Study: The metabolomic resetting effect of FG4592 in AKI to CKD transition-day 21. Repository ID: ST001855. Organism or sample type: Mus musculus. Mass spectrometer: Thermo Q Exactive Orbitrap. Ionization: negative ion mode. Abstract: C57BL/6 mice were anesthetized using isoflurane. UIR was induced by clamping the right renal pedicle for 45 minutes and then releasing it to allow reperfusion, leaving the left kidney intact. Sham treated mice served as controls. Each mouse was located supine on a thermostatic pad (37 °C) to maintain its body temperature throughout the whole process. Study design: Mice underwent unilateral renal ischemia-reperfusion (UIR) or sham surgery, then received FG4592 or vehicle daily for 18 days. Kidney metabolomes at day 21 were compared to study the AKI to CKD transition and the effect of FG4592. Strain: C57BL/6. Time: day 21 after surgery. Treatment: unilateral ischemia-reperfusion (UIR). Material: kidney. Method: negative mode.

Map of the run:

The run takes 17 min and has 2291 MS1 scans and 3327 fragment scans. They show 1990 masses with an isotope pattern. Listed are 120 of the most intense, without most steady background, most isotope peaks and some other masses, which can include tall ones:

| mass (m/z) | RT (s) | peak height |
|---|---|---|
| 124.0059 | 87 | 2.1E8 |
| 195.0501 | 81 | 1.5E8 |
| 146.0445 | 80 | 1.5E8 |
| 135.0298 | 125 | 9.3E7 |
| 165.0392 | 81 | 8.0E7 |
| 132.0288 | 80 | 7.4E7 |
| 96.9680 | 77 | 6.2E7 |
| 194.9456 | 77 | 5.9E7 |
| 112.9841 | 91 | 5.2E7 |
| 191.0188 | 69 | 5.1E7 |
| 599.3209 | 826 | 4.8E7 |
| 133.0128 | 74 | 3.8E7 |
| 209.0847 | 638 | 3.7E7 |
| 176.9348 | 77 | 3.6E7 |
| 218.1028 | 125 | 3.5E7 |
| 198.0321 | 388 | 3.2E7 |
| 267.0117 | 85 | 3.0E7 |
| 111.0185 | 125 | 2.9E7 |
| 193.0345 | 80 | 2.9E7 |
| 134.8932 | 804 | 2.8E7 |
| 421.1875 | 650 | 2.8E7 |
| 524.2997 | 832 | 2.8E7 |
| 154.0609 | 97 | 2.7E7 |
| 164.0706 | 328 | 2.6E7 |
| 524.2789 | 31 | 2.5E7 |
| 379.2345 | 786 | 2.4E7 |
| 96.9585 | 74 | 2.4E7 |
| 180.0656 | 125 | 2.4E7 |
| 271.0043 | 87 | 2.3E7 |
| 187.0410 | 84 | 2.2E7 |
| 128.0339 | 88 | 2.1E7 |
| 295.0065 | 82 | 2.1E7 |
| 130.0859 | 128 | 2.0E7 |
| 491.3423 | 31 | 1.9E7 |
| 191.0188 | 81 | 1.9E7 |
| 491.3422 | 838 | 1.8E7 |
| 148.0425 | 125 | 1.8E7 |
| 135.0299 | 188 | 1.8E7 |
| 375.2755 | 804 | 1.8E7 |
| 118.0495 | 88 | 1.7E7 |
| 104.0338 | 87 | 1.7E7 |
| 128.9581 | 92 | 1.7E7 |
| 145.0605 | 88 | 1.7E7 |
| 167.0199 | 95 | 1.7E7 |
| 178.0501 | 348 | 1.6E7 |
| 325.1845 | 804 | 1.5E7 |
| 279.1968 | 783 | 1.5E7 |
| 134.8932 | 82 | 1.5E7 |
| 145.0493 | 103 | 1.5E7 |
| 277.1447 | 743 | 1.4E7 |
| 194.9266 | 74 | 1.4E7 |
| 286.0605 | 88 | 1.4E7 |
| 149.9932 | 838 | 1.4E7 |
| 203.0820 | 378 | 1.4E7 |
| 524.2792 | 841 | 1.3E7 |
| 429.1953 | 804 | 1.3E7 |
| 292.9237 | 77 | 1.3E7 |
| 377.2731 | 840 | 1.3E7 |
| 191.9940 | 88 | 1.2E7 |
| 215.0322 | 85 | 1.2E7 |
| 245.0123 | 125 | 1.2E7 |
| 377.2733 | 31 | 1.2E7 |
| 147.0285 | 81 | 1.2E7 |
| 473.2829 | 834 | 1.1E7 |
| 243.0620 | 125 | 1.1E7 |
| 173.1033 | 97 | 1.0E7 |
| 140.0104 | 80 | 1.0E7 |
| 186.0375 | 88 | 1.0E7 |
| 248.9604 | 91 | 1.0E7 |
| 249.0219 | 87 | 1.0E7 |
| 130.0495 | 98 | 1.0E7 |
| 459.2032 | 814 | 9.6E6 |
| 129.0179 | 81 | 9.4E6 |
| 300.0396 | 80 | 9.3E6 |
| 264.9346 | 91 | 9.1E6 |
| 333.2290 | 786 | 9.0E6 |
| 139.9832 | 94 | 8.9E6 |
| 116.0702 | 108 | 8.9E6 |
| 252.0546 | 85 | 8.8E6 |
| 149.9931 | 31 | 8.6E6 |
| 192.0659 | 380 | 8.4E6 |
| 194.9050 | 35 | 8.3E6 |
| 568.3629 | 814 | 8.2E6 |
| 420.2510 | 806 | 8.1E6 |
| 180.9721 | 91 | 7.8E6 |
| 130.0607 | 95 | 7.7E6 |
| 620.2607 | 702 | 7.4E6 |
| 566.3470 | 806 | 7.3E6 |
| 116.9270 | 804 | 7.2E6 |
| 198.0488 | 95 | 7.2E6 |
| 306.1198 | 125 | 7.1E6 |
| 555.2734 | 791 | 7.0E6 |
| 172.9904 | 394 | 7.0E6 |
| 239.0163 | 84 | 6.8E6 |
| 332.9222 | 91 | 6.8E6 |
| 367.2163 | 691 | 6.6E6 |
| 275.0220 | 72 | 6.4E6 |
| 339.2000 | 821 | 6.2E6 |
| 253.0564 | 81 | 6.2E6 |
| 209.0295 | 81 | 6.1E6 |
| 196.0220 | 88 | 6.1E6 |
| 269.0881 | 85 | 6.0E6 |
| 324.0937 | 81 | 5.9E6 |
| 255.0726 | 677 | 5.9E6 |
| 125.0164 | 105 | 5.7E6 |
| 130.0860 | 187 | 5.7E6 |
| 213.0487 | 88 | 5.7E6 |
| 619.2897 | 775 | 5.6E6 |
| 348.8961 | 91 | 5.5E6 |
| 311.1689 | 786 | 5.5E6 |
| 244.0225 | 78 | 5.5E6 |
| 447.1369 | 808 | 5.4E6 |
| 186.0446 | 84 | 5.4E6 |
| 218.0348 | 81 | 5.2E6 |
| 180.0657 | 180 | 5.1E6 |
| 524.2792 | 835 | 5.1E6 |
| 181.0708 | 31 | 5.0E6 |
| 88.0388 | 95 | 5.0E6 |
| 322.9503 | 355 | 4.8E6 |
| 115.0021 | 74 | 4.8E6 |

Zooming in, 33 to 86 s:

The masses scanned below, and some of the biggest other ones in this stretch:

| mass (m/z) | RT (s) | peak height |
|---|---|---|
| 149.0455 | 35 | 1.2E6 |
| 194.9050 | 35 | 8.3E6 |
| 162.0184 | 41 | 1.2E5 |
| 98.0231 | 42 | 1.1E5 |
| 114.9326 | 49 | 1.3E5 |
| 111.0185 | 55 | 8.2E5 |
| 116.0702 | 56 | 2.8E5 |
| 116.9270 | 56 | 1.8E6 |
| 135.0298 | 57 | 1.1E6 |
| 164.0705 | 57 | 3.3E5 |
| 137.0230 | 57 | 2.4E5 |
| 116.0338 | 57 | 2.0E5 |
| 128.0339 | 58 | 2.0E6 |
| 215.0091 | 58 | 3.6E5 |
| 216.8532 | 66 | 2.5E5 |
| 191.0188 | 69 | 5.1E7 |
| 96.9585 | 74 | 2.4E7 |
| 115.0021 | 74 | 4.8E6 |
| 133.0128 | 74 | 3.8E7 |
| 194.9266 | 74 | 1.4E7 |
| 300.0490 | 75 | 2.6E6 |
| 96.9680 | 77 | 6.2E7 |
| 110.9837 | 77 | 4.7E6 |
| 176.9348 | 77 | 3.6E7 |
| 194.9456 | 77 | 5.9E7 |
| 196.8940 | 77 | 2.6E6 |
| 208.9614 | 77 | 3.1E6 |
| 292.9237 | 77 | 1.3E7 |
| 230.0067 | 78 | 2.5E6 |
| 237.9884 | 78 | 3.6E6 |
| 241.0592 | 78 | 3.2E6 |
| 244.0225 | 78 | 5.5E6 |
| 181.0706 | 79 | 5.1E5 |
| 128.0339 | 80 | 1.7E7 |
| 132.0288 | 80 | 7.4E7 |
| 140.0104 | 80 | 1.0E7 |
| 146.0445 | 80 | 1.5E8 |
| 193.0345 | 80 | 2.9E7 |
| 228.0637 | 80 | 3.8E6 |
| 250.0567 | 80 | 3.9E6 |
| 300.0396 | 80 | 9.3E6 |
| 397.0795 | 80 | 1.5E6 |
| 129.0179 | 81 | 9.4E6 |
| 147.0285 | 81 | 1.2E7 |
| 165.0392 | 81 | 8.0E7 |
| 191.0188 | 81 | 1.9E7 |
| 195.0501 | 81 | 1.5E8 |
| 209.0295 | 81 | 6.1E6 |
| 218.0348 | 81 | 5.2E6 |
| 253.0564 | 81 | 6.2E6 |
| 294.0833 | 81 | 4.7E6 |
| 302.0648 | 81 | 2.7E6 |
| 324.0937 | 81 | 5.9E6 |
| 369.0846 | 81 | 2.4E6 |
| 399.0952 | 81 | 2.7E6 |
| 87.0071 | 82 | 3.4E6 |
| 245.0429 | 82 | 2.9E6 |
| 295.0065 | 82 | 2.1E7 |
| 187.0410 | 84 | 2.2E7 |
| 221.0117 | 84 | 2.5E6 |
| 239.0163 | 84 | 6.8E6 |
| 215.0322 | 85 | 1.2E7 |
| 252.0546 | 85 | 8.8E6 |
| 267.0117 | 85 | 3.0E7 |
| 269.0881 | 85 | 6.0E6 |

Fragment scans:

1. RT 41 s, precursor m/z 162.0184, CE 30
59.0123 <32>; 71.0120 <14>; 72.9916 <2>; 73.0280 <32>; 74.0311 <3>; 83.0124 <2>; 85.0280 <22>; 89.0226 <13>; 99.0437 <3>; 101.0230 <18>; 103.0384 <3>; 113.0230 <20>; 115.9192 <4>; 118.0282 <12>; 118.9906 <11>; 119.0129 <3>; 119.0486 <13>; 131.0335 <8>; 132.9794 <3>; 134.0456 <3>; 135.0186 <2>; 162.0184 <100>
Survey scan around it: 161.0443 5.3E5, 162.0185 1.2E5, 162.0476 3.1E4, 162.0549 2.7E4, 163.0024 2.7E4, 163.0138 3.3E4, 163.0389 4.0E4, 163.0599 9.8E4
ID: Mass differences fit CO2 to 118.0282.

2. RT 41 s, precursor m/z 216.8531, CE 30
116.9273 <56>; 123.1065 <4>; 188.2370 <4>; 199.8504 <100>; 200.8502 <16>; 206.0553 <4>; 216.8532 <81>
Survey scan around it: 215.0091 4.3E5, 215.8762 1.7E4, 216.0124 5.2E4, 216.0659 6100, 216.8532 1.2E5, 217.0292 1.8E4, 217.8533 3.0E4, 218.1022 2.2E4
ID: Reads as inorganic or metal-containing ion. Confidence 0.80.

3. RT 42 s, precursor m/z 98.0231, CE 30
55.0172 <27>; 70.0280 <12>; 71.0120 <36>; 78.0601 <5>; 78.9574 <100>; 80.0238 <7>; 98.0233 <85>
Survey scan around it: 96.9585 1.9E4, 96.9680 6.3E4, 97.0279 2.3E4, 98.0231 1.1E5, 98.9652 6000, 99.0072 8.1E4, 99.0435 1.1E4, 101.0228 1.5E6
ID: Mass differences fit HCN to 71.0120, CO to 70.0280, HNCO to 55.0172. Assigned product ions: 71.0120 C3H3O2-, 55.0172 C3H3O-. Tentative composition C4H4NO2-.

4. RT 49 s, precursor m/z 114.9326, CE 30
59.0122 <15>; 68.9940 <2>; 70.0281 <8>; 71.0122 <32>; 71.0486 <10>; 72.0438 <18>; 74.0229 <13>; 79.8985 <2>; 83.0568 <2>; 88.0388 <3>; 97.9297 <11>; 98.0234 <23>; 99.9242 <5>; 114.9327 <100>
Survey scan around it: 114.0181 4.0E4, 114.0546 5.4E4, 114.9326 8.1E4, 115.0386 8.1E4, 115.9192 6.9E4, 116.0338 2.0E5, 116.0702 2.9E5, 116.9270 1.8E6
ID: No annotation. The spectrum may be mixed.

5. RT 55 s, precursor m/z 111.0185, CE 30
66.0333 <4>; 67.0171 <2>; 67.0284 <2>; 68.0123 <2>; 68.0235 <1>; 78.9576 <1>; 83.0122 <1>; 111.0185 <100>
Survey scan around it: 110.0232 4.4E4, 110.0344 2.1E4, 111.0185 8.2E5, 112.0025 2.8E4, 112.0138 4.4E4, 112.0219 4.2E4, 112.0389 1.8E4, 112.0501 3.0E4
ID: Mass differences fit HNCO to 68.0123, CO2 to 67.0284. Fragments: 68.0123 C3H2NO-, 67.0284 C3H3N2-. C4H3N2O2-; most likely C4H4N2O2 as [M-H]-. No structure assigned.

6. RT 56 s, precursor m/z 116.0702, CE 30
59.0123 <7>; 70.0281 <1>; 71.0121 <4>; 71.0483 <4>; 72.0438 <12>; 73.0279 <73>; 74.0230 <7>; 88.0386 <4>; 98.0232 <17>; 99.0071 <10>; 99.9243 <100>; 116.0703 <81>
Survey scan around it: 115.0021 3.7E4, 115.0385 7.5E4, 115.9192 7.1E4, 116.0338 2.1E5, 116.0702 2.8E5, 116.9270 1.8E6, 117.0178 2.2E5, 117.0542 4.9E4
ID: Fragment formulas: 74.0230 C2H4NO2-, 73.0279 C3H5O2-, 72.0438 C3H6NO-, 71.0121 C3H3O2-, 59.0123 C2H3O2-. C5H10NO2-; most likely C5H11NO2 as [M-H]-. No structure assigned. The spectrum may be mixed.

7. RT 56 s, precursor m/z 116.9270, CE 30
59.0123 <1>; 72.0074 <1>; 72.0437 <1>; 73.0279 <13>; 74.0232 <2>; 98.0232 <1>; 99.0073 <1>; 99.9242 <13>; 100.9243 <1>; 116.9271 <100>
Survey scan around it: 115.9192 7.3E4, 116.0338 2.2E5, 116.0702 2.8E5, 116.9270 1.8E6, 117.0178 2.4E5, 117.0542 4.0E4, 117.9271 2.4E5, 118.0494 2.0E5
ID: Unknown.

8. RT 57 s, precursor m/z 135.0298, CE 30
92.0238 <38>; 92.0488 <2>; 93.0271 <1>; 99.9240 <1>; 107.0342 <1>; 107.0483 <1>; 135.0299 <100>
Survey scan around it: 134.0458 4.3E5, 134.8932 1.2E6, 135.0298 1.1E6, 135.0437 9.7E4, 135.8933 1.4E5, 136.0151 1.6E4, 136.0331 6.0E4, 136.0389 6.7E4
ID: Mass differences fit HNCO to 92.0238. The ion is C5H3N4O-. This scan alone may not settle the call. Confidence 0.90. The spectrum may be mixed.

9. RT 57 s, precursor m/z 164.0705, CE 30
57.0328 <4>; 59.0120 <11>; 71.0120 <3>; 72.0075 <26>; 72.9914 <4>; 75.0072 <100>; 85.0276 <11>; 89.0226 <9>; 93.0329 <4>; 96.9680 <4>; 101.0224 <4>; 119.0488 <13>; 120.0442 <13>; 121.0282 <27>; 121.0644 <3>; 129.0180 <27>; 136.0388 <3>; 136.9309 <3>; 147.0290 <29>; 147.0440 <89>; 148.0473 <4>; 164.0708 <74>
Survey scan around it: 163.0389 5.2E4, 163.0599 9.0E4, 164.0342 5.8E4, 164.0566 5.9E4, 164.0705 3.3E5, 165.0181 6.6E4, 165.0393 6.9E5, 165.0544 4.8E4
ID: Mass differences fit NH3 to 147.0440, CH3NO to 119.0488. Fragments: 147.0440 C9H7O2-, 121.0282 C7H5O2-, 72.0075 C2H2NO2-. The ion is C9H10NO2-. Confidence 1.00. Likely class: Carboxylic acids and derivatives.

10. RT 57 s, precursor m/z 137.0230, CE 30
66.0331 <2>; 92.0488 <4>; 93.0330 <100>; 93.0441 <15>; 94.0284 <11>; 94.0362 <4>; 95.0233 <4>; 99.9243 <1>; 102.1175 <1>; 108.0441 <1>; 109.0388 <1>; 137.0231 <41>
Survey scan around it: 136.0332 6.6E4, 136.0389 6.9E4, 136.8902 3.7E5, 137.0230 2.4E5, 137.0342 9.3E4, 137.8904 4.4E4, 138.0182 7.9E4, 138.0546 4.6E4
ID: Mass differences fit CO2 to 93.0330. Formula candidates: C7H5O3-, score 0.87. If right, neutral C7H6O3, [M-H]-. The spectrum may be mixed.

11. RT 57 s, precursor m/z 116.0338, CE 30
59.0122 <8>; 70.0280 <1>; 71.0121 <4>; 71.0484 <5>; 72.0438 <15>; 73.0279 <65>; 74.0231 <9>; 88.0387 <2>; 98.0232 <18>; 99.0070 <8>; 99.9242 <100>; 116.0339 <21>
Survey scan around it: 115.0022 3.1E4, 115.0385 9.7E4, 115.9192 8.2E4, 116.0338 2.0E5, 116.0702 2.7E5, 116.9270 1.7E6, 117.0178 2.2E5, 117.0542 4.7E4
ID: Mass differences fit HNCO to 73.0279. Assigned product ions: 98.0232 C4H4NO2-, 73.0279 C3H5O2-, 72.0438 C3H6NO-. C4H6NO3-; most likely C4H7NO3 as [M-H]-. No structure assigned. The spectrum may be mixed.

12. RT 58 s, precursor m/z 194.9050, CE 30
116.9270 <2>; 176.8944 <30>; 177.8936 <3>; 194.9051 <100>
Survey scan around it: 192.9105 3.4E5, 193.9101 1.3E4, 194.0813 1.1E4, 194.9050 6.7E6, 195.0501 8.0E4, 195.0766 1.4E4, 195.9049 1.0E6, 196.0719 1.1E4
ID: Reads as inorganic or metal-containing ion. Confidence 0.80.

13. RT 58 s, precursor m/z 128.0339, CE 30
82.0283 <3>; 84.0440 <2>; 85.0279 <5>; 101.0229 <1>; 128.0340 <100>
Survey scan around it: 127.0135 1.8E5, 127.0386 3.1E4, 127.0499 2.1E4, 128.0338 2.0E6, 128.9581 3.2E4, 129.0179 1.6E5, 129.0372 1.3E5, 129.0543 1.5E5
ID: Mass differences fit HCN to 101.0229, HNCO to 85.0279, CO2 to 84.0440, CH2O2 to 82.0283. The ion is C5H6NO3-. This scan alone may not settle the call. Confidence 0.97.

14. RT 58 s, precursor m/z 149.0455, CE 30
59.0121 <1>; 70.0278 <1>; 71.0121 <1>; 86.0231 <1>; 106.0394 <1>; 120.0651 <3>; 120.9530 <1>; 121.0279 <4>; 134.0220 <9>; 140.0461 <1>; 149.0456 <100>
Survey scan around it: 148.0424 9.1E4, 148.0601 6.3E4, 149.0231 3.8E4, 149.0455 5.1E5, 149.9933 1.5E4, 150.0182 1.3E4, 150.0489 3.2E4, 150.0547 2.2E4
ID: Tentative composition C6H5N4O-. This scan alone may not settle the call. Confidence 0.74.

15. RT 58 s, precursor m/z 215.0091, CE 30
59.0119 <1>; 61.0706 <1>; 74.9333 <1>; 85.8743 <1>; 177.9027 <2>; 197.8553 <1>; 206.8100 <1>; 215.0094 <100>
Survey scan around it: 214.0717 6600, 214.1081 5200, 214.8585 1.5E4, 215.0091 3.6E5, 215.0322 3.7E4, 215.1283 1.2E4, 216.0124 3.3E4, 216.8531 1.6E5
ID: Reads as inorganic or metal-containing ion. Confidence 0.80.

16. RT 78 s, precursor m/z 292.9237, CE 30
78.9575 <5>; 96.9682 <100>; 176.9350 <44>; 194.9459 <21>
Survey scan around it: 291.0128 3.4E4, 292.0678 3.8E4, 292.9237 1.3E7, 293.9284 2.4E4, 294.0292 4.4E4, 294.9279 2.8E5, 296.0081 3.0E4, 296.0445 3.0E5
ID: Reads as inorganic or metal-containing ion. Confidence 0.80.

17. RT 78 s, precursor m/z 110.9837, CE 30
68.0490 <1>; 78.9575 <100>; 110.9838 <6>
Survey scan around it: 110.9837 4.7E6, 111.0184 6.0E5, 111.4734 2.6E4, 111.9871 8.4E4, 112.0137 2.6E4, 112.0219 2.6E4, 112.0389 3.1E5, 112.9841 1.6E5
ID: Mass differences fit CH4O to 78.9575. Tentative composition CH4O4P-. Another ion of the same compound would help confirm this. Confidence 0.90.

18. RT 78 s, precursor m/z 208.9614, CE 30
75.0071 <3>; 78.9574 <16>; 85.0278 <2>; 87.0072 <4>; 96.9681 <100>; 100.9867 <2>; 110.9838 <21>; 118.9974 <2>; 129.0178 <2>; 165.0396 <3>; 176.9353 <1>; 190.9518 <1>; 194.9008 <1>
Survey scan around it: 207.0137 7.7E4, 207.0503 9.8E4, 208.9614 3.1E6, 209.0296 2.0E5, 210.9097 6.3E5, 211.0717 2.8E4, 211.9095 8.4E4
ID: Reads as inorganic or metal-containing ion. Confidence 0.80.

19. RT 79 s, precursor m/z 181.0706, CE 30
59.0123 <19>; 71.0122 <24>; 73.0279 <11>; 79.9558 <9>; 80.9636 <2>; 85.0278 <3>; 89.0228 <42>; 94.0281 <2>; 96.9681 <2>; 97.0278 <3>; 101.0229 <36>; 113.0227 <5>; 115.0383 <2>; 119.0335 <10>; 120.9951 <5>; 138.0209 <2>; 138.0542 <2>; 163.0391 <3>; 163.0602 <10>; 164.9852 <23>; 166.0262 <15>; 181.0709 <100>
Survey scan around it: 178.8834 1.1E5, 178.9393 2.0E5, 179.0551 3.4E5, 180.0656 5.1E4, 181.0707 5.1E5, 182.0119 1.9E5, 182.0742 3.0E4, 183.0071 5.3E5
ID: Fragments: 101.0229 C4H5O3-, 89.0228 C3H5O3-. C6H14O6, [M-H]-: Mannitol or an isomer (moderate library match). OCC(O)C(O)C(O)C(O)CO

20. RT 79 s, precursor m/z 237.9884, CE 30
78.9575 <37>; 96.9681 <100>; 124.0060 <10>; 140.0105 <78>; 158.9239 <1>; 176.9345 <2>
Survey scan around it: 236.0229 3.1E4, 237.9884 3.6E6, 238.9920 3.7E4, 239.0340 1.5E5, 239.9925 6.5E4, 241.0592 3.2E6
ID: Reads as inorganic or metal-containing ion. Confidence 0.80.

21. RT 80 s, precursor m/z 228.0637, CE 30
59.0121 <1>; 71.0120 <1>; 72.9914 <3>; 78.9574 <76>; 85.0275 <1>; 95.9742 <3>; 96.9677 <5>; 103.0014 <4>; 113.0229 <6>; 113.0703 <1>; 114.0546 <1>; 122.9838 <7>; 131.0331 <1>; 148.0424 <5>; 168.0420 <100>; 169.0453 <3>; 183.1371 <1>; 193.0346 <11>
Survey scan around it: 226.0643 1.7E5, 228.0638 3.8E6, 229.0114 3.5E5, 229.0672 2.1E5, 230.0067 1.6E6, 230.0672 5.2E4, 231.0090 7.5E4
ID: Mass differences fit C2H4O2 to 168.0420. Peaks explained: 168.0420 C4H11NO4P-, 78.9574 O3P-. [M+HCOO]- of C5H14NO4P, probably Phosphocholine, C[N+](C)(C)CCOP(=O)([O-])O. Confidence 0.87.
Structure candidates, most likely first:
- Phosphocholine, C[N+](C)(C)CCOP(=O)([O-])O as [M+HCOO]- (87%)
- Demanyl phosphate, CN(C)CCOP(=O)(O)O as [M+CH3COO]- (3%)
- none of these (10%)

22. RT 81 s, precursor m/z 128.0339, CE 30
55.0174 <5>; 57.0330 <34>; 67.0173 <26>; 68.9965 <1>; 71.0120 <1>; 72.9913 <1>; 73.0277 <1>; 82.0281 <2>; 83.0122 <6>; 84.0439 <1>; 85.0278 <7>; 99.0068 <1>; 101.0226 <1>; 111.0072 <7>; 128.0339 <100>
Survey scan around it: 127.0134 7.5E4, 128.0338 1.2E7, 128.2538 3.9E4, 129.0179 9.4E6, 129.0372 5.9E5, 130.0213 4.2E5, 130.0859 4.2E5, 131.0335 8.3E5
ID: Fragment formulas: 67.0173 C4H3O-, 57.0330 C3H5O-. The ion is C5H6NO3-. Confidence 1.00.

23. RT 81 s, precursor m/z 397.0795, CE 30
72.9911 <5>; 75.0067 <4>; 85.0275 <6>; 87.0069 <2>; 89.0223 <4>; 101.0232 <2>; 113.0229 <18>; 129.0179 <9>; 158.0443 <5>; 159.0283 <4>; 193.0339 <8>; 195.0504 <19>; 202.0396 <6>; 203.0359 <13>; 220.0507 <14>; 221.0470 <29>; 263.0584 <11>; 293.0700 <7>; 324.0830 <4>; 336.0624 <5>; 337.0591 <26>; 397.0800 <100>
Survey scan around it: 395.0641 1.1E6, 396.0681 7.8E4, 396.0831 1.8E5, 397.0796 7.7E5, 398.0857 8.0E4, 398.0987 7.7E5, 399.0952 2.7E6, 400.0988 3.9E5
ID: Mass differences fit C2H4O2 to 337.0591, C6H8O6 to 221.0470. By mass alone: 89.0223 C3H5O3-, 87.0069 C3H3O3-, 75.0067 C2H3O3-, 72.9911 C2HO3-.

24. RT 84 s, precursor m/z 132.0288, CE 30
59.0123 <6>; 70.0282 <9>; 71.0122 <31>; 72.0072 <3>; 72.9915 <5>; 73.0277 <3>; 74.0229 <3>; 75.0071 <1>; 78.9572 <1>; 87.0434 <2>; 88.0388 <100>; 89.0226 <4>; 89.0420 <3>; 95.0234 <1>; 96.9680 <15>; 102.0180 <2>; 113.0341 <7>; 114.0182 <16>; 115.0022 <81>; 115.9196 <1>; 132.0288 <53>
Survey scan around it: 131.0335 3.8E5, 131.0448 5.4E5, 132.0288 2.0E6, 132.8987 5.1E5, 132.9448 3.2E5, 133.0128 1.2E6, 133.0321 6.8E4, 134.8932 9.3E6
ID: Fragment formulas: 115.0022 C4H3O4-, 114.0182 C4H4NO3-, 88.0388 C3H6NO2-, 71.0122 C3H3O2-. The ion is C4H6NO4-. Confidence 0.92. Likely class: Carboxylic acids and derivatives.

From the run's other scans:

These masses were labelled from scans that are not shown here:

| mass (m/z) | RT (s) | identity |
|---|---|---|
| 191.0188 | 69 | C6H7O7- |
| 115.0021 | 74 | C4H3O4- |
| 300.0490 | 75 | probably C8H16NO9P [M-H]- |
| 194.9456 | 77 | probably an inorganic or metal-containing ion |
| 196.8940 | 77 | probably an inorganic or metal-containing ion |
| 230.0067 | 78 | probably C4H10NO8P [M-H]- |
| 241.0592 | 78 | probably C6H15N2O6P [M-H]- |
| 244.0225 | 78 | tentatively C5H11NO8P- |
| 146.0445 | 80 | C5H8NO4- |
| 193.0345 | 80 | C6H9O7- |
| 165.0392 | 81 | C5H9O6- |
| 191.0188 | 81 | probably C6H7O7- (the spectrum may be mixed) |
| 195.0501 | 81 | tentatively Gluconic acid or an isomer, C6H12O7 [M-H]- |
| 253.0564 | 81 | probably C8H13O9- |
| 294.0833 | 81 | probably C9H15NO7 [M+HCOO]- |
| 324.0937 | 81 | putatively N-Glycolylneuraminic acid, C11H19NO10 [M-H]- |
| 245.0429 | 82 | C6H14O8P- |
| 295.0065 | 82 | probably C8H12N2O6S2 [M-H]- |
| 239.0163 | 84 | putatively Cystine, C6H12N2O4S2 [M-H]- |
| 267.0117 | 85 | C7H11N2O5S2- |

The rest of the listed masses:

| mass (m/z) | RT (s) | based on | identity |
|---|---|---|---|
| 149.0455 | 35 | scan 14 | tentatively C6H5N4O- |
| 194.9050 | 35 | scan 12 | probably an inorganic or metal-containing ion |
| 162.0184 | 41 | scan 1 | no label |
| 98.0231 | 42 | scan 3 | tentatively C4H4NO2- |
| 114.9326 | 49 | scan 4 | no label |
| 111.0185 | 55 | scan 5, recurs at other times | probably C4H4N2O2 [M-H]- (perhaps background, or a peak's tail) |
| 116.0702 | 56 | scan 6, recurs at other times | probably C5H11NO2 [M-H]- (the spectrum may be mixed) (perhaps background, or a peak's tail) |
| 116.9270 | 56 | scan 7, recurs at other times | no label (perhaps background, or a peak's tail) |
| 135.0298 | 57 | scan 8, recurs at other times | probably C5H3N4O- (the spectrum may be mixed) (perhaps background, or a peak's tail) |
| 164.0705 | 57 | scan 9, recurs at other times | C9H10NO2- (perhaps background, or a peak's tail) |
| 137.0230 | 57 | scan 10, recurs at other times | no label (perhaps background, or a peak's tail) |
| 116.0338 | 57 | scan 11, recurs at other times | probably C4H7NO3 [M-H]- (the spectrum may be mixed) (perhaps background, or a peak's tail) |
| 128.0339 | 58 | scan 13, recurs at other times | probably C5H6NO3- (perhaps background, or a peak's tail) |
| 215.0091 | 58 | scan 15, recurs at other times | probably an inorganic or metal-containing ion (perhaps background, or a peak's tail) |
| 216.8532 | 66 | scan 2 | probably an inorganic or metal-containing ion |
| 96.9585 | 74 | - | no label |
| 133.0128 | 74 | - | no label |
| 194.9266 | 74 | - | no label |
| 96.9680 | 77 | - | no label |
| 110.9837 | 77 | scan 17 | tentatively CH4O4P- |
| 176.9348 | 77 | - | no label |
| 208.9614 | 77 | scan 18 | probably an inorganic or metal-containing ion |
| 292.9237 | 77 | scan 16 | probably an inorganic or metal-containing ion |
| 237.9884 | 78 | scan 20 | probably an inorganic or metal-containing ion |
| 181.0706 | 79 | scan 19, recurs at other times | tentatively Mannitol or an isomer, C6H14O6 [M-H]- (perhaps background, or a peak's tail) |
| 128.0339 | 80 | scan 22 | C5H6NO3- |
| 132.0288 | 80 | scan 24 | C4H6NO4- |
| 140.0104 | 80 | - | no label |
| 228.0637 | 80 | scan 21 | likely Phosphocholine, C5H14NO4P [M+HCOO]- |
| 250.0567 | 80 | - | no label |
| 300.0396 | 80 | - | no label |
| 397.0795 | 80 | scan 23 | no label |
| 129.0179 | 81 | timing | probably [M-H-H2O]- of the molecule that gives 193.0345 (C5H8O5) |
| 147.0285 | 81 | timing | probably [M-H]- of the molecule that gives 193.0345 (C5H8O5) |
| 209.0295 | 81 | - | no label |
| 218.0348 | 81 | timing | probably [M+Cl]- of the molecule that gives 228.0637 (likely Phosphocholine) |
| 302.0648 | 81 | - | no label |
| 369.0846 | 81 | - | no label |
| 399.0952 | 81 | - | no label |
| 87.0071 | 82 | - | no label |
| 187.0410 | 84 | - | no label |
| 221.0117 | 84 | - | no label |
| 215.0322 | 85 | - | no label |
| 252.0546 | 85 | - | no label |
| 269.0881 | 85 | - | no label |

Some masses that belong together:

- At 80 s, 2 masses probably come from one molecule, likely Phosphocholine (C5H14NO4P): 228.0637 [M+HCOO]- and 218.0348 [M+Cl]-.
- At 80 s, 3 masses probably come from one molecule, C5H8O5: 193.0345 [M+HCOO]-, 147.0285 [M-H]- and 129.0179 [M-H-H2O]-.